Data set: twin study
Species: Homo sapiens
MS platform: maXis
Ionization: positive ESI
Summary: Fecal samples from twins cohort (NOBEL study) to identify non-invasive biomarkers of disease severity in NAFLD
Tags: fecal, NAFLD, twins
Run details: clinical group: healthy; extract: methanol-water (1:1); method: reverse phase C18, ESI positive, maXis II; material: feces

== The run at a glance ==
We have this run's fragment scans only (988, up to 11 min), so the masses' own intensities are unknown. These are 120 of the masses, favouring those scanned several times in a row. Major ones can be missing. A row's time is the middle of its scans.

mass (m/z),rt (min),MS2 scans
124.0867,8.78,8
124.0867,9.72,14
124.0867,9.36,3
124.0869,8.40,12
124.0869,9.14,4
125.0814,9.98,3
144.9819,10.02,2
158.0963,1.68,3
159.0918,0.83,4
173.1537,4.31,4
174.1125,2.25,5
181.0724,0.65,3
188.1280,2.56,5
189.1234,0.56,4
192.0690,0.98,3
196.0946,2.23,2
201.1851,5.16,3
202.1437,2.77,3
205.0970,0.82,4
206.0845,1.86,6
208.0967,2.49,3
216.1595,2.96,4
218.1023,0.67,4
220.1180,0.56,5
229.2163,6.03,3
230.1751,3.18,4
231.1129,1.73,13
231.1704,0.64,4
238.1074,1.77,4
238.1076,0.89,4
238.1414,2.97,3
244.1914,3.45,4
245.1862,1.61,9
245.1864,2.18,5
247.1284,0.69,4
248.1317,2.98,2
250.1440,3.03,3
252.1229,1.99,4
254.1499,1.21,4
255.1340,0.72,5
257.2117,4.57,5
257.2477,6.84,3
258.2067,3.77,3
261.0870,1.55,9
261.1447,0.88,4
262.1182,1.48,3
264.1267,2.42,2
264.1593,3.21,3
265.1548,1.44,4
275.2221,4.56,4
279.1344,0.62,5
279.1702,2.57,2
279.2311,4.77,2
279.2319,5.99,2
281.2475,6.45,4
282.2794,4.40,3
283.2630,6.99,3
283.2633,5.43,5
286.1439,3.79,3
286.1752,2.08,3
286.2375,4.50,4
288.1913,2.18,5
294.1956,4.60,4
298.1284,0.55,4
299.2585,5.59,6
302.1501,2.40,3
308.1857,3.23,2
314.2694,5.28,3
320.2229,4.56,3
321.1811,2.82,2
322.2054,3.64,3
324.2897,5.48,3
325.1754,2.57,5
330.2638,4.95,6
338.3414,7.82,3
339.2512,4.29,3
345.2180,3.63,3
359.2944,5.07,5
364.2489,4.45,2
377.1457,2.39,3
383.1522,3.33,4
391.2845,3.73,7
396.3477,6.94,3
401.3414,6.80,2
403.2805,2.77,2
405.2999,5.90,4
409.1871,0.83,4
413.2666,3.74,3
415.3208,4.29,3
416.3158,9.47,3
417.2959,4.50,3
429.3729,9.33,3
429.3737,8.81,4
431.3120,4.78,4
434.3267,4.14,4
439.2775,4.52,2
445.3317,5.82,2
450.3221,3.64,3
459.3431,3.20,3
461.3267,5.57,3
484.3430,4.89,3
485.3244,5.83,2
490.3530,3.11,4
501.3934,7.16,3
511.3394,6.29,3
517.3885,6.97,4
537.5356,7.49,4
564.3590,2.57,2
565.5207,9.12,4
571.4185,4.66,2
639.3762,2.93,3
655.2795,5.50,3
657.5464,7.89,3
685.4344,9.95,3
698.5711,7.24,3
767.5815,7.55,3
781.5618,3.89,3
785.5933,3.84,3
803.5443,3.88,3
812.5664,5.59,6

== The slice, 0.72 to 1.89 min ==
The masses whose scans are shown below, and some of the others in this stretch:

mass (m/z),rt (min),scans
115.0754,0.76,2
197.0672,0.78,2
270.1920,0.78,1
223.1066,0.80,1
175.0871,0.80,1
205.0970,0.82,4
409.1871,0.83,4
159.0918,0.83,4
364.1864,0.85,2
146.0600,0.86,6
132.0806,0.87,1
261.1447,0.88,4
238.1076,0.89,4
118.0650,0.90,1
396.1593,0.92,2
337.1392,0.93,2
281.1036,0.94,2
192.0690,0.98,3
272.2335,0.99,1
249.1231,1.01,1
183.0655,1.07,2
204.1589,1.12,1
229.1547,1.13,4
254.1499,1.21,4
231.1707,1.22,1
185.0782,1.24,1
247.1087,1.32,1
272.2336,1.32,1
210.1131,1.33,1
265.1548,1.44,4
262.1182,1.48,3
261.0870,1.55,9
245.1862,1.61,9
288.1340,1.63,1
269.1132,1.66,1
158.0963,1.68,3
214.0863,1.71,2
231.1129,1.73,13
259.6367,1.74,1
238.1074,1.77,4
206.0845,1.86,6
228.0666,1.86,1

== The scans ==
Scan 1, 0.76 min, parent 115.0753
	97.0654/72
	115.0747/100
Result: C6H11O2+; most likely C6H10O2 as [M+H]+. No structure assigned. (p = 0.95).
Peak formulas, by exact mass: 97.0654: C6H9O+ (H2O lost); 115.0747: C6H11O2+ precursor
Candidates for C6H10O2 [M+H]+, with the chance of each: 2-Hexenoic acid, CCCC=CC(=O)O (24%); Cyclopentanecarboxylic acid, O=C(O)C1CCCC1 (4%); Hexane-2,5-dione, CC(=O)CCC(C)=O (3%); not listed (69%)

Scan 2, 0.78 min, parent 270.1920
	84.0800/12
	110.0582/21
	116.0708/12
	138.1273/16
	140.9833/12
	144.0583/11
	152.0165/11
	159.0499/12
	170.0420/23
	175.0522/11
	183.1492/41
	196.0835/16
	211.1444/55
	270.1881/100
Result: Low-mass fragments fit 138.1273 C9H16N+. No formula scored well. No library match.

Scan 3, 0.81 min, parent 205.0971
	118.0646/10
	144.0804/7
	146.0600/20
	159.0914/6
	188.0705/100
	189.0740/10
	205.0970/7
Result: [M+H]+, C11H12N2O2, NC(Cc1c[nH]c2ccccc12)C(=O)O, Tryptophan [level 2] Ambiguous: O=C(O)CNCc1c[nH]c2ccccc12 fits too.
Peak formulas, by exact mass: 118.0646: C8H8N+ (C3H5NO2 lost); 144.0804: C10H10N+ (CH3NO2 lost); 146.0600: C9H8NO+ (C2H5NO lost); 159.0914: C10H11N2+ (CH2O2 lost); 188.0705: C11H10NO2+ (NH3 lost); 205.0970: C11H13N2O2+ precursor

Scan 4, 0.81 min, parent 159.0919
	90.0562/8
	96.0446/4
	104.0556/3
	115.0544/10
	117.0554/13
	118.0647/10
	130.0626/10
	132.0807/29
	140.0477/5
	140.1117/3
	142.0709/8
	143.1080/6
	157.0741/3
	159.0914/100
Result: Ion formula C10H11N2+; adduct and structure open. This scan alone may not settle the call.

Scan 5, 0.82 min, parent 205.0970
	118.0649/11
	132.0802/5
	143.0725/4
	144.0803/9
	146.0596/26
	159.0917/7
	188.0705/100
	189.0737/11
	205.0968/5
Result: Tryptophan, C11H12N2O2, [M+H]+, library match (level 2). SMILES c12ccccc1[nH]cc2CC(N)C(=O)O Could also be O=C(O)CNCc1c[nH]c2ccccc12.
Peak formulas, by exact mass: 118.0649: C8H8N+ (C3H5NO2 lost); 132.0802: C9H10N+ (C2H3NO2 lost); 144.0803: C10H10N+ (CH3NO2 lost); 146.0596: C9H8NO+ (C2H5NO lost); 159.0917: C10H11N2+ (CH2O2 lost); 188.0705: C11H10NO2+ (NH3 lost); 205.0968: C11H13N2O2+ precursor

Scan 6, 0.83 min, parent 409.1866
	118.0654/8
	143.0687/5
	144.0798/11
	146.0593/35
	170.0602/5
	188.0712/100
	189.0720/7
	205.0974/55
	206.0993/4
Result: Appears at about the same time as scan 3, and the two masses fit one molecule, C11H12N2O2, as [M+H]+ there and [2M+H]+ here. That would make the ion C22H25N4O4+.
Peak formulas, by exact mass: 118.0654: C8H8N+; 144.0798: C10H10N+; 146.0593: C9H8NO+; 170.0602: C11H8NO+; 188.0712: C11H10NO2+; 205.0974: C11H13N2O2+

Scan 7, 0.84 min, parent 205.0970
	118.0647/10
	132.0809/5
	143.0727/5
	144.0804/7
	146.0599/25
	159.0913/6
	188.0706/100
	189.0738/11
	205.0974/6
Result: C11H12N2O2, seen as [M+H]+. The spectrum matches Tryptophan, NC(Cc1c[nH]c2ccccc12)C(=O)O (MSI level 2). The isomer O=C(O)CNCc1c[nH]c2ccccc12 fits about as well.
Peak formulas, by exact mass: 118.0647: C8H8N+ (C3H5NO2 lost); 132.0809: C9H10N+ (C2H3NO2 lost); 144.0804: C10H10N+ (CH3NO2 lost); 146.0599: C9H8NO+ (C2H5NO lost); 159.0913: C10H11N2+ (CH2O2 lost); 188.0706: C11H10NO2+ (NH3 lost); 205.0974: C11H13N2O2+ precursor

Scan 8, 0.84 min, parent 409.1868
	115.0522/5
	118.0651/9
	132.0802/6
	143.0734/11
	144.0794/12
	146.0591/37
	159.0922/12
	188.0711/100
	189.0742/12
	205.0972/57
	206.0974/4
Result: Comes out with scan 3, and the two masses fit one molecule, C11H12N2O2, as [M+H]+ there and [2M+H]+ here. That would make the ion C22H25N4O4+.
Peak formulas, by exact mass: 118.0651: C8H8N+; 132.0802: C9H10N+; 143.0734: C10H9N+•; 159.0922: C10H11N2+; 188.0711: C11H10NO2+; 205.0972: C11H13N2O2+

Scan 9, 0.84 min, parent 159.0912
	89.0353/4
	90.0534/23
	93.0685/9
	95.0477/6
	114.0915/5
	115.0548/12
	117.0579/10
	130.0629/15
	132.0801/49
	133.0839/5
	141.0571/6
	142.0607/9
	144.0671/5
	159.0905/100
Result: C10H11N2+; most likely C10H10N2 as [M+H]+. No structure assigned. (p = 0.90).
Peak formulas, by exact mass: 115.0548: C9H7+ (CH4N2 lost); 117.0579: C8H7N+•; 132.0801: C9H10N+ (HCN lost); 141.0571: C10H7N+•; 159.0905: C10H11N2+ precursor
Candidates for C10H10N2 [M+H]+, with the chance of each: 1,5-Naphthalenediamine, Nc1cccc2c(N)cccc12 (34%); not listed (66%)

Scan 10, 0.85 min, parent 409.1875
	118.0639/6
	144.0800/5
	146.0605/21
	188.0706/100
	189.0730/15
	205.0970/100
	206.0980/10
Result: Comes out with scan 3, and the two masses fit one molecule, C11H12N2O2, as [M+H]+ there and [2M+H]+ here. The ion is then C22H25N4O4+.
Peak formulas, by exact mass: 144.0800: C10H10N+; 146.0605: C9H8NO+; 188.0706: C11H10NO2+; 205.0970: C11H13N2O2+

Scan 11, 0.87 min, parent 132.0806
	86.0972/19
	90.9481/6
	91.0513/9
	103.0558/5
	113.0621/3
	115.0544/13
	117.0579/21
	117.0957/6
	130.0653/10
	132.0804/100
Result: Ion formula C9H10N+; adduct and structure open. Possibly formed in the source.

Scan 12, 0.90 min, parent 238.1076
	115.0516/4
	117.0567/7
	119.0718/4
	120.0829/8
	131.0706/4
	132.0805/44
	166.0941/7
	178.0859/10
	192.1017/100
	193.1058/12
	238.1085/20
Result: C12H16NO4+; most likely C12H15NO4 as [M+H]+. No structure assigned. (p = 0.94).
Peak formulas, by exact mass: 131.0706: C6H11O3+; 132.0805: C9H10N+; 178.0859: C10H12NO2+ (C2H4O2 lost); 192.1017: C11H14NO2+ (CH2O2 lost); 238.1085: C12H16NO4+ precursor
Candidates for C12H15NO4 [M+H]+, with the chance of each: 2-(2-carboxyethylamino)-3-phenylpropanoic acid, O=C(O)CCNC(Cc1ccccc1)C(=O)O (in silico) (20%); 2-(2-phenylethylamino)butanedioic acid, O=C(O)CC(NCCc1ccccc1)C(=O)O (3%); not listed (77%)

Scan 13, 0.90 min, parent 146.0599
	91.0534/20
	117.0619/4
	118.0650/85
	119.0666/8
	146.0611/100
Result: Ion formula C9H8NO+; adduct and structure open. Possibly formed in the source. (p = 1.00).
Peak formulas, by exact mass: 91.0534: C7H7+ (C2HNO lost); 118.0650: C8H8N+ (CO lost); 146.0611: C9H8NO+ precursor

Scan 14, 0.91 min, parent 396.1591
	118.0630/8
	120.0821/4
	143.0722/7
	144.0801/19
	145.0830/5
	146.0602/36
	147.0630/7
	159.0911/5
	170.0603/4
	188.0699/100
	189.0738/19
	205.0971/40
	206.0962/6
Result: Low-mass fragments fit 159.0911 C10H11N2+, 144.0801 C10H10N+. Formula candidates: C18H26N3O5S+ 0.21. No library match.

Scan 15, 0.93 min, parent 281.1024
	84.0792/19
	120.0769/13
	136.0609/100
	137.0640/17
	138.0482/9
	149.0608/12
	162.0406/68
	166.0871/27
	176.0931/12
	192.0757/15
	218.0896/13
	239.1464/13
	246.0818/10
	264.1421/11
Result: Neutral losses: C5H8O4 to 149.0608. No formula scored well. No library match.

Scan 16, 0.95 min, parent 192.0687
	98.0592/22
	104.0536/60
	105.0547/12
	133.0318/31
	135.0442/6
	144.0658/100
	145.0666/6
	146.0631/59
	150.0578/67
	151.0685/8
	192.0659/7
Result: Putatively N-acetyl-dl-methionine (C7H13NO3S, [M+H]+): CSCCC(NC(C)=O)C(=O)O The spectrum does not separate it from CCCC(=O)NC(CS)C(=O)O.
Peak formulas, by exact mass: 98.0592: C5H8NO+ (C2H6O2S lost); 104.0536: C4H10NS+ (C3H4O3 lost); 133.0318: C5H9O2S+ (C2H5NO lost); 144.0658: C6H10NO3+ (CH4S lost); 146.0631: C6H12NOS+ (CH2O2 lost); 150.0578: C5H12NO2S+ (C2H2O lost)

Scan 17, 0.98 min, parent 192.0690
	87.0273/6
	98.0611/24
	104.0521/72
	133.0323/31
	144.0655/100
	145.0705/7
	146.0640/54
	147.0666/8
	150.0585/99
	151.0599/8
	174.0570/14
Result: N-acetyl-dl-methionine, C7H13NO3S, [M+H]+, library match (level 2). SMILES CSCCC(NC(C)=O)C(=O)O Alternative with the same formula: CCCC(=O)NC(CS)C(=O)O.
Peak formulas, by exact mass: 104.0521: C4H10NS+ (C3H4O3 lost); 133.0323: C5H9O2S+ (C2H5NO lost); 144.0655: C6H10NO3+ (CH4S lost); 146.0640: C6H12NOS+ (CH2O2 lost); 150.0585: C5H12NO2S+ (C2H2O lost)

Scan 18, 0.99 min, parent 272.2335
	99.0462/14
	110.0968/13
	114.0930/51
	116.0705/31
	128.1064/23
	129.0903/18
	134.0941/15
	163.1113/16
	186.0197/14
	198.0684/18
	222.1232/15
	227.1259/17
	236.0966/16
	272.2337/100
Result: Low-mass fragments fit 116.0705 C5H10NO2+, 110.0968 C7H12N+. No formula scored well. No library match.

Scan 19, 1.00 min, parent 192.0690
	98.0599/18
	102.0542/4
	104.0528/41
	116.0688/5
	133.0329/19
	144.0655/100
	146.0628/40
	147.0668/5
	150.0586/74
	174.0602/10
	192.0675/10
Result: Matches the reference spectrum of N-acetyl-dl-methionine. Formula C7H13NO3S, ion [M+H]+, structure CSCCC(NC(C)=O)C(=O)O. The spectrum does not separate it from CCCC(=O)NC(CS)C(=O)O.
Peak formulas, by exact mass: 98.0599: C5H8NO+ (C2H6O2S lost); 102.0542: C4H8NO2+ (C3H6OS lost); 104.0528: C4H10NS+ (C3H4O3 lost); 144.0655: C6H10NO3+ (CH4S lost); 146.0628: C6H12NOS+ (CH2O2 lost); 150.0586: C5H12NO2S+ (C2H2O lost); 192.0675: C7H14NO3S+ precursor

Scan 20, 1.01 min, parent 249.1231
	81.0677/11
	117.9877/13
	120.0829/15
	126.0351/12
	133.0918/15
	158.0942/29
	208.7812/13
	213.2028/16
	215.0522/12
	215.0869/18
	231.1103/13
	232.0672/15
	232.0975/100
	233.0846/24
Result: Ion formula C13H17N2O3+; adduct and structure open. Some main peaks are unassigned, so the spectrum may be mixed.

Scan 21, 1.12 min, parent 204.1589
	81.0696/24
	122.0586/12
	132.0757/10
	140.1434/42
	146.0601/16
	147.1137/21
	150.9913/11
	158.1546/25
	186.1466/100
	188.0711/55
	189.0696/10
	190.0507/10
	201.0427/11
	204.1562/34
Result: Ion formula probably C10H22NO3+. The call may need more than this one scan.

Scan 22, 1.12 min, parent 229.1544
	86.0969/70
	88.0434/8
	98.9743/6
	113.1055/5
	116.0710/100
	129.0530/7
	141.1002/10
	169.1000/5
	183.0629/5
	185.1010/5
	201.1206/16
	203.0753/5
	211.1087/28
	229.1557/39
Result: C11H21N2O3+; most likely C11H20N2O3 as [M+H]+. No structure assigned. (p = 0.96).
Peak formulas, by exact mass: 86.0969: C5H12N+; 116.0710: C5H10NO2+; 229.1557: C11H21N2O3+ precursor
Candidates for C11H20N2O3 [M+H]+, with the chance of each: H-Ile-Pro-OH, CCC(C)C(N)C(=O)N1CCCC1C(=O)O (10%); Leucylproline, CC(C)CC(N)C(=O)N1CCCC1C(=O)O (8%); not listed (82%)

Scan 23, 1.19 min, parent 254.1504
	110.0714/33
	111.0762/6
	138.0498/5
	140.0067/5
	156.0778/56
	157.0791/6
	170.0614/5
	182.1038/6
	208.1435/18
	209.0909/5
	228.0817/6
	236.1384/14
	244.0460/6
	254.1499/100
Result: C12H20N3O3+; most likely C12H19N3O3 as [M+H]+. No structure assigned. (p = 0.94). Class: Carboxylic acids and derivatives.
Peak formulas, by exact mass: 110.0714: C5H8N3+; 208.1435: C11H18N3O+ (CH2O2 lost); 236.1384: C12H18N3O2+ (H2O lost); 254.1499: C12H20N3O3+ precursor
Candidates for C12H19N3O3 [M+H]+, with the chance of each: CC(C)CCC(=O)NC(Cc1cnc[nH]1)C(=O)O (in silico) (12%); 2-(hexanoylamino)-3-(1H-imidazol-5-yl)propanoic acid, CCCCCC(=O)NC(Cc1cnc[nH]1)C(=O)O (8%); His-C6:0, CCCCCC(=O)NC(Cc1ncc[nH]1)C(=O)O (6%); CC(C)C(C)C(=O)NC(Cc1cnc[nH]1)C(=O)O (4%); not listed (70%)

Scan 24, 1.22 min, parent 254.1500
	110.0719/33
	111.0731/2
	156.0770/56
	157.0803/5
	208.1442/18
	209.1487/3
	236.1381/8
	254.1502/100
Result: [M+H]+ of C12H19N3O3: 2-(hexanoylamino)-3-(1H-imidazol-5-yl)propanoic acid, CCCCCC(=O)NC(Cc1cnc[nH]1)C(=O)O, or an isomer much like it. (p = 0.91).
Peak formulas, by exact mass: 110.0719: C5H8N3+; 156.0770: C6H10N3O2+ (C6H10O lost); 208.1442: C11H18N3O+ (CH2O2 lost); 254.1502: C12H20N3O3+ precursor
Candidates for C12H19N3O3 [M+H]+, with the chance of each: 2-(hexanoylamino)-3-(1H-imidazol-5-yl)propanoic acid, CCCCCC(=O)NC(Cc1cnc[nH]1)C(=O)O (37%); His-C6:0, CCCCCC(=O)NC(Cc1ncc[nH]1)C(=O)O (4%); not listed (59%)

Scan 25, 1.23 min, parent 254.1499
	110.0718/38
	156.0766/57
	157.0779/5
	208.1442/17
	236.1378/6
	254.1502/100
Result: [M+H]+ of C12H19N3O3: 2-(hexanoylamino)-3-(1H-imidazol-5-yl)propanoic acid, CCCCCC(=O)NC(Cc1cnc[nH]1)C(=O)O, or an isomer much like it. (p = 0.91).
Peak formulas, by exact mass: 110.0718: C5H8N3+; 156.0766: C6H10N3O2+ (C6H10O lost); 208.1442: C11H18N3O+ (CH2O2 lost); 254.1502: C12H20N3O3+ precursor
Candidates for C12H19N3O3 [M+H]+, with the chance of each: 2-(hexanoylamino)-3-(1H-imidazol-5-yl)propanoic acid, CCCCCC(=O)NC(Cc1cnc[nH]1)C(=O)O (37%); His-C6:0, CCCCCC(=O)NC(Cc1ncc[nH]1)C(=O)O (4%); not listed (59%)

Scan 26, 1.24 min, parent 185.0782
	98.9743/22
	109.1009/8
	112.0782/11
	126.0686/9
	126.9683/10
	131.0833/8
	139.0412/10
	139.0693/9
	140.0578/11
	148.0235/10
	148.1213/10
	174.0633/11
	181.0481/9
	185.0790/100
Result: Neutral losses: CH3NO to 140.0578. No formula scored well. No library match.

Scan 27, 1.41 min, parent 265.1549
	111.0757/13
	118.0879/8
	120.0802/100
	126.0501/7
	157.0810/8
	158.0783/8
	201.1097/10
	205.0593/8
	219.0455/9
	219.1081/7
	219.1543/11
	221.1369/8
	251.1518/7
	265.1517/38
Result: Ion formula C14H21N2O3+; adduct and structure open. (p = 0.95). Class: Carboxylic acids and derivatives.
Peak formulas, by exact mass: 120.0802: C8H10N+; 265.1517: C14H21N2O3+ precursor
Candidates for C14H20N2O3 [M+H]+, with the chance of each: Phenylalanylvaline, CC(C)C(NC(=O)C(N)Cc1ccccc1)C(=O)O (16%); not listed (84%)

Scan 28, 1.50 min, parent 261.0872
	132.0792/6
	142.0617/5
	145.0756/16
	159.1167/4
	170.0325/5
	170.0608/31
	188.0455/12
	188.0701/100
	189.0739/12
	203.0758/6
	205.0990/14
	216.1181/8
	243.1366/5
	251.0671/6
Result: Ion formula probably C13H13N2O4+. (p = 0.77).
Peak formulas, by exact mass: 145.0756: C9H9N2+; 170.0608: C11H8NO+ (C2H5NO3 lost); 188.0701: C11H10NO2+ (C2H3NO2 lost)
Candidates for C13H12N2O4 [M+H]+, with the chance of each: O=C(O)C1Cc2c([nH]c3ccccc23)C(C(=O)O)N1 (20%); not listed (80%)

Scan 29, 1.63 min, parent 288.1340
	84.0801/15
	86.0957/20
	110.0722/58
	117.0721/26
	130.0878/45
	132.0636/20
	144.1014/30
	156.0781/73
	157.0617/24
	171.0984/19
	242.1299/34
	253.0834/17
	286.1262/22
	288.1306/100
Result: No formula scored well. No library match.

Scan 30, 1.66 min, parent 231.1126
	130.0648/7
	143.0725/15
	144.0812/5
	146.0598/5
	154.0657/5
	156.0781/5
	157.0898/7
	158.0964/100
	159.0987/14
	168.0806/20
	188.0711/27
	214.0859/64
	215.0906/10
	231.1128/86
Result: [M+H]+, C13H14N2O2, CC1NC(C(=O)O)Cc2c1[nH]c1ccccc21, Tetrahydroharman-3-carboxylic acid [level 2].
Peak formulas, by exact mass: 130.0648: C9H8N+ indolylmethyl (quinolinium); 143.0725: C10H9N+•; 144.0812: C10H10N+ (C3H5NO2 lost); 146.0598: C9H8NO+ (C4H7NO lost); 154.0657: C11H8N+ (C2H7NO2 lost); 158.0964: C11H12N+ (C2H3NO2 lost); 168.0806: C12H10N+ (CH5NO2 lost); 188.0711: C11H10NO2+ (C2H5N lost); 214.0859: C13H12NO2+ (NH3 lost); 231.1128: C13H15N2O2+ precursor

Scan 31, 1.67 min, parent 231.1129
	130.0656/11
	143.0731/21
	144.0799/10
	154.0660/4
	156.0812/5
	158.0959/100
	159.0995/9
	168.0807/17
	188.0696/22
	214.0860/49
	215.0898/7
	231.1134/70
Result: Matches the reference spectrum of Tetrahydroharman-3-carboxylic acid. Formula C13H14N2O2, ion [M+H]+, structure CC1NC(C(=O)O)Cc2c1[nH]c1ccccc21.
Peak formulas, by exact mass: 130.0656: C9H8N+ indolylmethyl (quinolinium); 143.0731: C10H9N+•; 144.0799: C10H10N+ (C3H5NO2 lost); 154.0660: C11H8N+ (C2H7NO2 lost); 156.0812: C11H10N+ (C2H5NO2 lost); 158.0959: C11H12N+ (C2H3NO2 lost); 168.0807: C12H10N+ (CH5NO2 lost); 188.0696: C11H10NO2+ (C2H5N lost); 214.0860: C13H12NO2+ (NH3 lost); 231.1134: C13H15N2O2+ precursor

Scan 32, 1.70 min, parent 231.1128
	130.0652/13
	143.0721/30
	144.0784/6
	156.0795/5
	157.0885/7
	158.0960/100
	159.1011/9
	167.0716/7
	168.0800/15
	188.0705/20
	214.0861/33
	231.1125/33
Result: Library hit: Tetrahydroharman-3-carboxylic acid; C13H14N2O2; [M+H]+; C(=O)(O)C1Cc2c([nH]c3ccccc23)C(C)N1.
Peak formulas, by exact mass: 130.0652: C9H8N+ indolylmethyl (quinolinium); 143.0721: C10H9N+•; 158.0960: C11H12N+ (C2H3NO2 lost); 168.0800: C12H10N+ (CH5NO2 lost); 188.0705: C11H10NO2+ (C2H5N lost); 214.0861: C13H12NO2+ (NH3 lost); 231.1125: C13H15N2O2+ precursor

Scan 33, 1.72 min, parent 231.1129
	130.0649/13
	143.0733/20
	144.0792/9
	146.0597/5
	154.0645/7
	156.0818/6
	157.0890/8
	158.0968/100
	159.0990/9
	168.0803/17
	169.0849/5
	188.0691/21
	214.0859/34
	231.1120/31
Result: [M+H]+, C13H14N2O2, CC1NC(C(=O)O)Cc2c1[nH]c1ccccc21, Tetrahydroharman-3-carboxylic acid [level 2].
Peak formulas, by exact mass: 130.0649: C9H8N+ indolylmethyl (quinolinium); 143.0733: C10H9N+•; 146.0597: C9H8NO+ (C4H7NO lost); 154.0645: C11H8N+ (C2H7NO2 lost); 158.0968: C11H12N+ (C2H3NO2 lost); 168.0803: C12H10N+ (CH5NO2 lost); 214.0859: C13H12NO2+ (NH3 lost); 231.1120: C13H15N2O2+ precursor

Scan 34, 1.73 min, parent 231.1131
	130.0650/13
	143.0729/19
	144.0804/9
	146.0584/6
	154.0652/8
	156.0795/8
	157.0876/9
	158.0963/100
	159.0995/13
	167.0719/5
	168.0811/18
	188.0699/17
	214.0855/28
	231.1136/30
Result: C13H14N2O2, seen as [M+H]+. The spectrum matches Tetrahydroharman-3-carboxylic acid, CC1NC(C(=O)O)Cc2c1[nH]c1ccccc21 (MSI level 2). Isomers are not excluded.
Peak formulas, by exact mass: 130.0650: C9H8N+ indolylmethyl (quinolinium); 143.0729: C10H9N+•; 144.0804: C10H10N+ (C3H5NO2 lost); 154.0652: C11H8N+ (C2H7NO2 lost); 158.0963: C11H12N+ (C2H3NO2 lost); 168.0811: C12H10N+ (CH5NO2 lost); 188.0699: C11H10NO2+ (C2H5N lost); 214.0855: C13H12NO2+ (NH3 lost); 231.1136: C13H15N2O2+ precursor

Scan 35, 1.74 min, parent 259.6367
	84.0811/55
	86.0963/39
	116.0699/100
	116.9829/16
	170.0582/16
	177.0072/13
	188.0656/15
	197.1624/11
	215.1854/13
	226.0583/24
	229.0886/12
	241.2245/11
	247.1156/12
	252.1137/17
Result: No formula scored well. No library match.

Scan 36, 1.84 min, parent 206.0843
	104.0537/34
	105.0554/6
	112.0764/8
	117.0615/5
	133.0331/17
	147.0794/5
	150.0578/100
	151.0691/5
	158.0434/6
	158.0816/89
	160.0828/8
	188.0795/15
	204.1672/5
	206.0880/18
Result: C8H16NO3S+; most likely C8H15NO3S as [M+H]+. No structure assigned. This scan alone may not settle the call. (p = 0.87).
Peak formulas, by exact mass: 104.0537: C4H10NS+; 112.0764: C6H10NO+ (C2H6O2S lost); 150.0578: C5H12NO2S+ (C3H4O lost); 158.0816: C7H12NO3+ (CH4S lost)
Candidates for C8H15NO3S [M+H]+, with the chance of each: N-propanoyl-methionine, CCC(=O)NC(CCSC)C(=O)O (41%); not listed (59%)

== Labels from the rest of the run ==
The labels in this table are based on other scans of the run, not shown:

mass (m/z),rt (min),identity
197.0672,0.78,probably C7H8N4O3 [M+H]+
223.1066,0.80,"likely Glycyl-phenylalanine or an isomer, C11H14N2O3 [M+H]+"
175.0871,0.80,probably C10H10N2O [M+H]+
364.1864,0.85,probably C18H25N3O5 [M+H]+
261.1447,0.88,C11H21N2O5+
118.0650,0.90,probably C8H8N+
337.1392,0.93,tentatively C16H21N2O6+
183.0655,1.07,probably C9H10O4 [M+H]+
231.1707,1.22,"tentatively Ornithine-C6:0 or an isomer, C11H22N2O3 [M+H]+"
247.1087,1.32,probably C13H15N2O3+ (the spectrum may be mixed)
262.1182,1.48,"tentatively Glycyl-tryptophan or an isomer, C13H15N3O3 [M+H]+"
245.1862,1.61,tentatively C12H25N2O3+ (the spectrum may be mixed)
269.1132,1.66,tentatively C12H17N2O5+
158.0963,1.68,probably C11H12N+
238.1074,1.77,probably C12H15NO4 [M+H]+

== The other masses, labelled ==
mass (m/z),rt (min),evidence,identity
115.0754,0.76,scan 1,probably C6H10O2 [M+H]+
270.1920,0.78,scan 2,not assigned
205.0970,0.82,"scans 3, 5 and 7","putatively Tryptophan or an isomer, C11H12N2O2 [M+H]+"
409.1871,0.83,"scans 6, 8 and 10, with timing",probably [2M+H]+ of the molecule that gives 205.0970 (putatively Tryptophan or an isomer)
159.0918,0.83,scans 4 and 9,probably C10H10N2 [M+H]+
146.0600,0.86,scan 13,C9H8NO+
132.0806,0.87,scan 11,probably C9H10N+
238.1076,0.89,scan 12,probably C12H15NO4 [M+H]+
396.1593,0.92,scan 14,not assigned
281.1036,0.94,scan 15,not assigned
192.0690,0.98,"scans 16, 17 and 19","putatively N-acetyl-dl-methionine or an isomer, C7H13NO3S [M+H]+"
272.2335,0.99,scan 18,not assigned
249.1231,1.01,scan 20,probably C13H17N2O3+ (the spectrum may be mixed)
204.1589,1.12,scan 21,tentatively C10H22NO3+
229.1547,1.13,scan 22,probably C11H20N2O3 [M+H]+
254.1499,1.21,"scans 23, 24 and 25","2-(hexanoylamino)-3-(1H-imidazol-5-yl)propanoic acid or an isomer, C12H19N3O3 [M+H]+"
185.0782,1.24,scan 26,not assigned
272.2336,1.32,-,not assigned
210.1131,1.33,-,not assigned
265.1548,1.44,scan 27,C14H21N2O3+
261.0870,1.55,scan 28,tentatively C13H13N2O4+
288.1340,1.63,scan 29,not assigned
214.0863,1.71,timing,probably [M+H-NH3]+ of the molecule that gives 231.1129 (putatively Tetrahydroharman-3-carboxylic acid)
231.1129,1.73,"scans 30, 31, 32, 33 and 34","putatively Tetrahydroharman-3-carboxylic acid, C13H14N2O2 [M+H]+"
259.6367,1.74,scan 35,not assigned
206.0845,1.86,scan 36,probably C8H15NO3S [M+H]+
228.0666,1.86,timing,probably [M+Na]+ of the molecule that gives 206.0845 (C8H15NO3S)

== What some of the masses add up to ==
- At 0.82 min, 2 masses probably come from one molecule, putatively Tryptophan or an isomer (C11H12N2O2): 205.0970 [M+H]+ and 409.1871 [2M+H]+.
- At 1.73 min, 2 masses probably come from one molecule, putatively Tetrahydroharman-3-carboxylic acid (C13H14N2O2): 231.1129 [M+H]+ and 214.0863 [M+H-NH3]+.
- At 1.86 min, 2 masses probably come from one molecule, C8H15NO3S: 206.0845 [M+H]+ and 228.0666 [M+Na]+.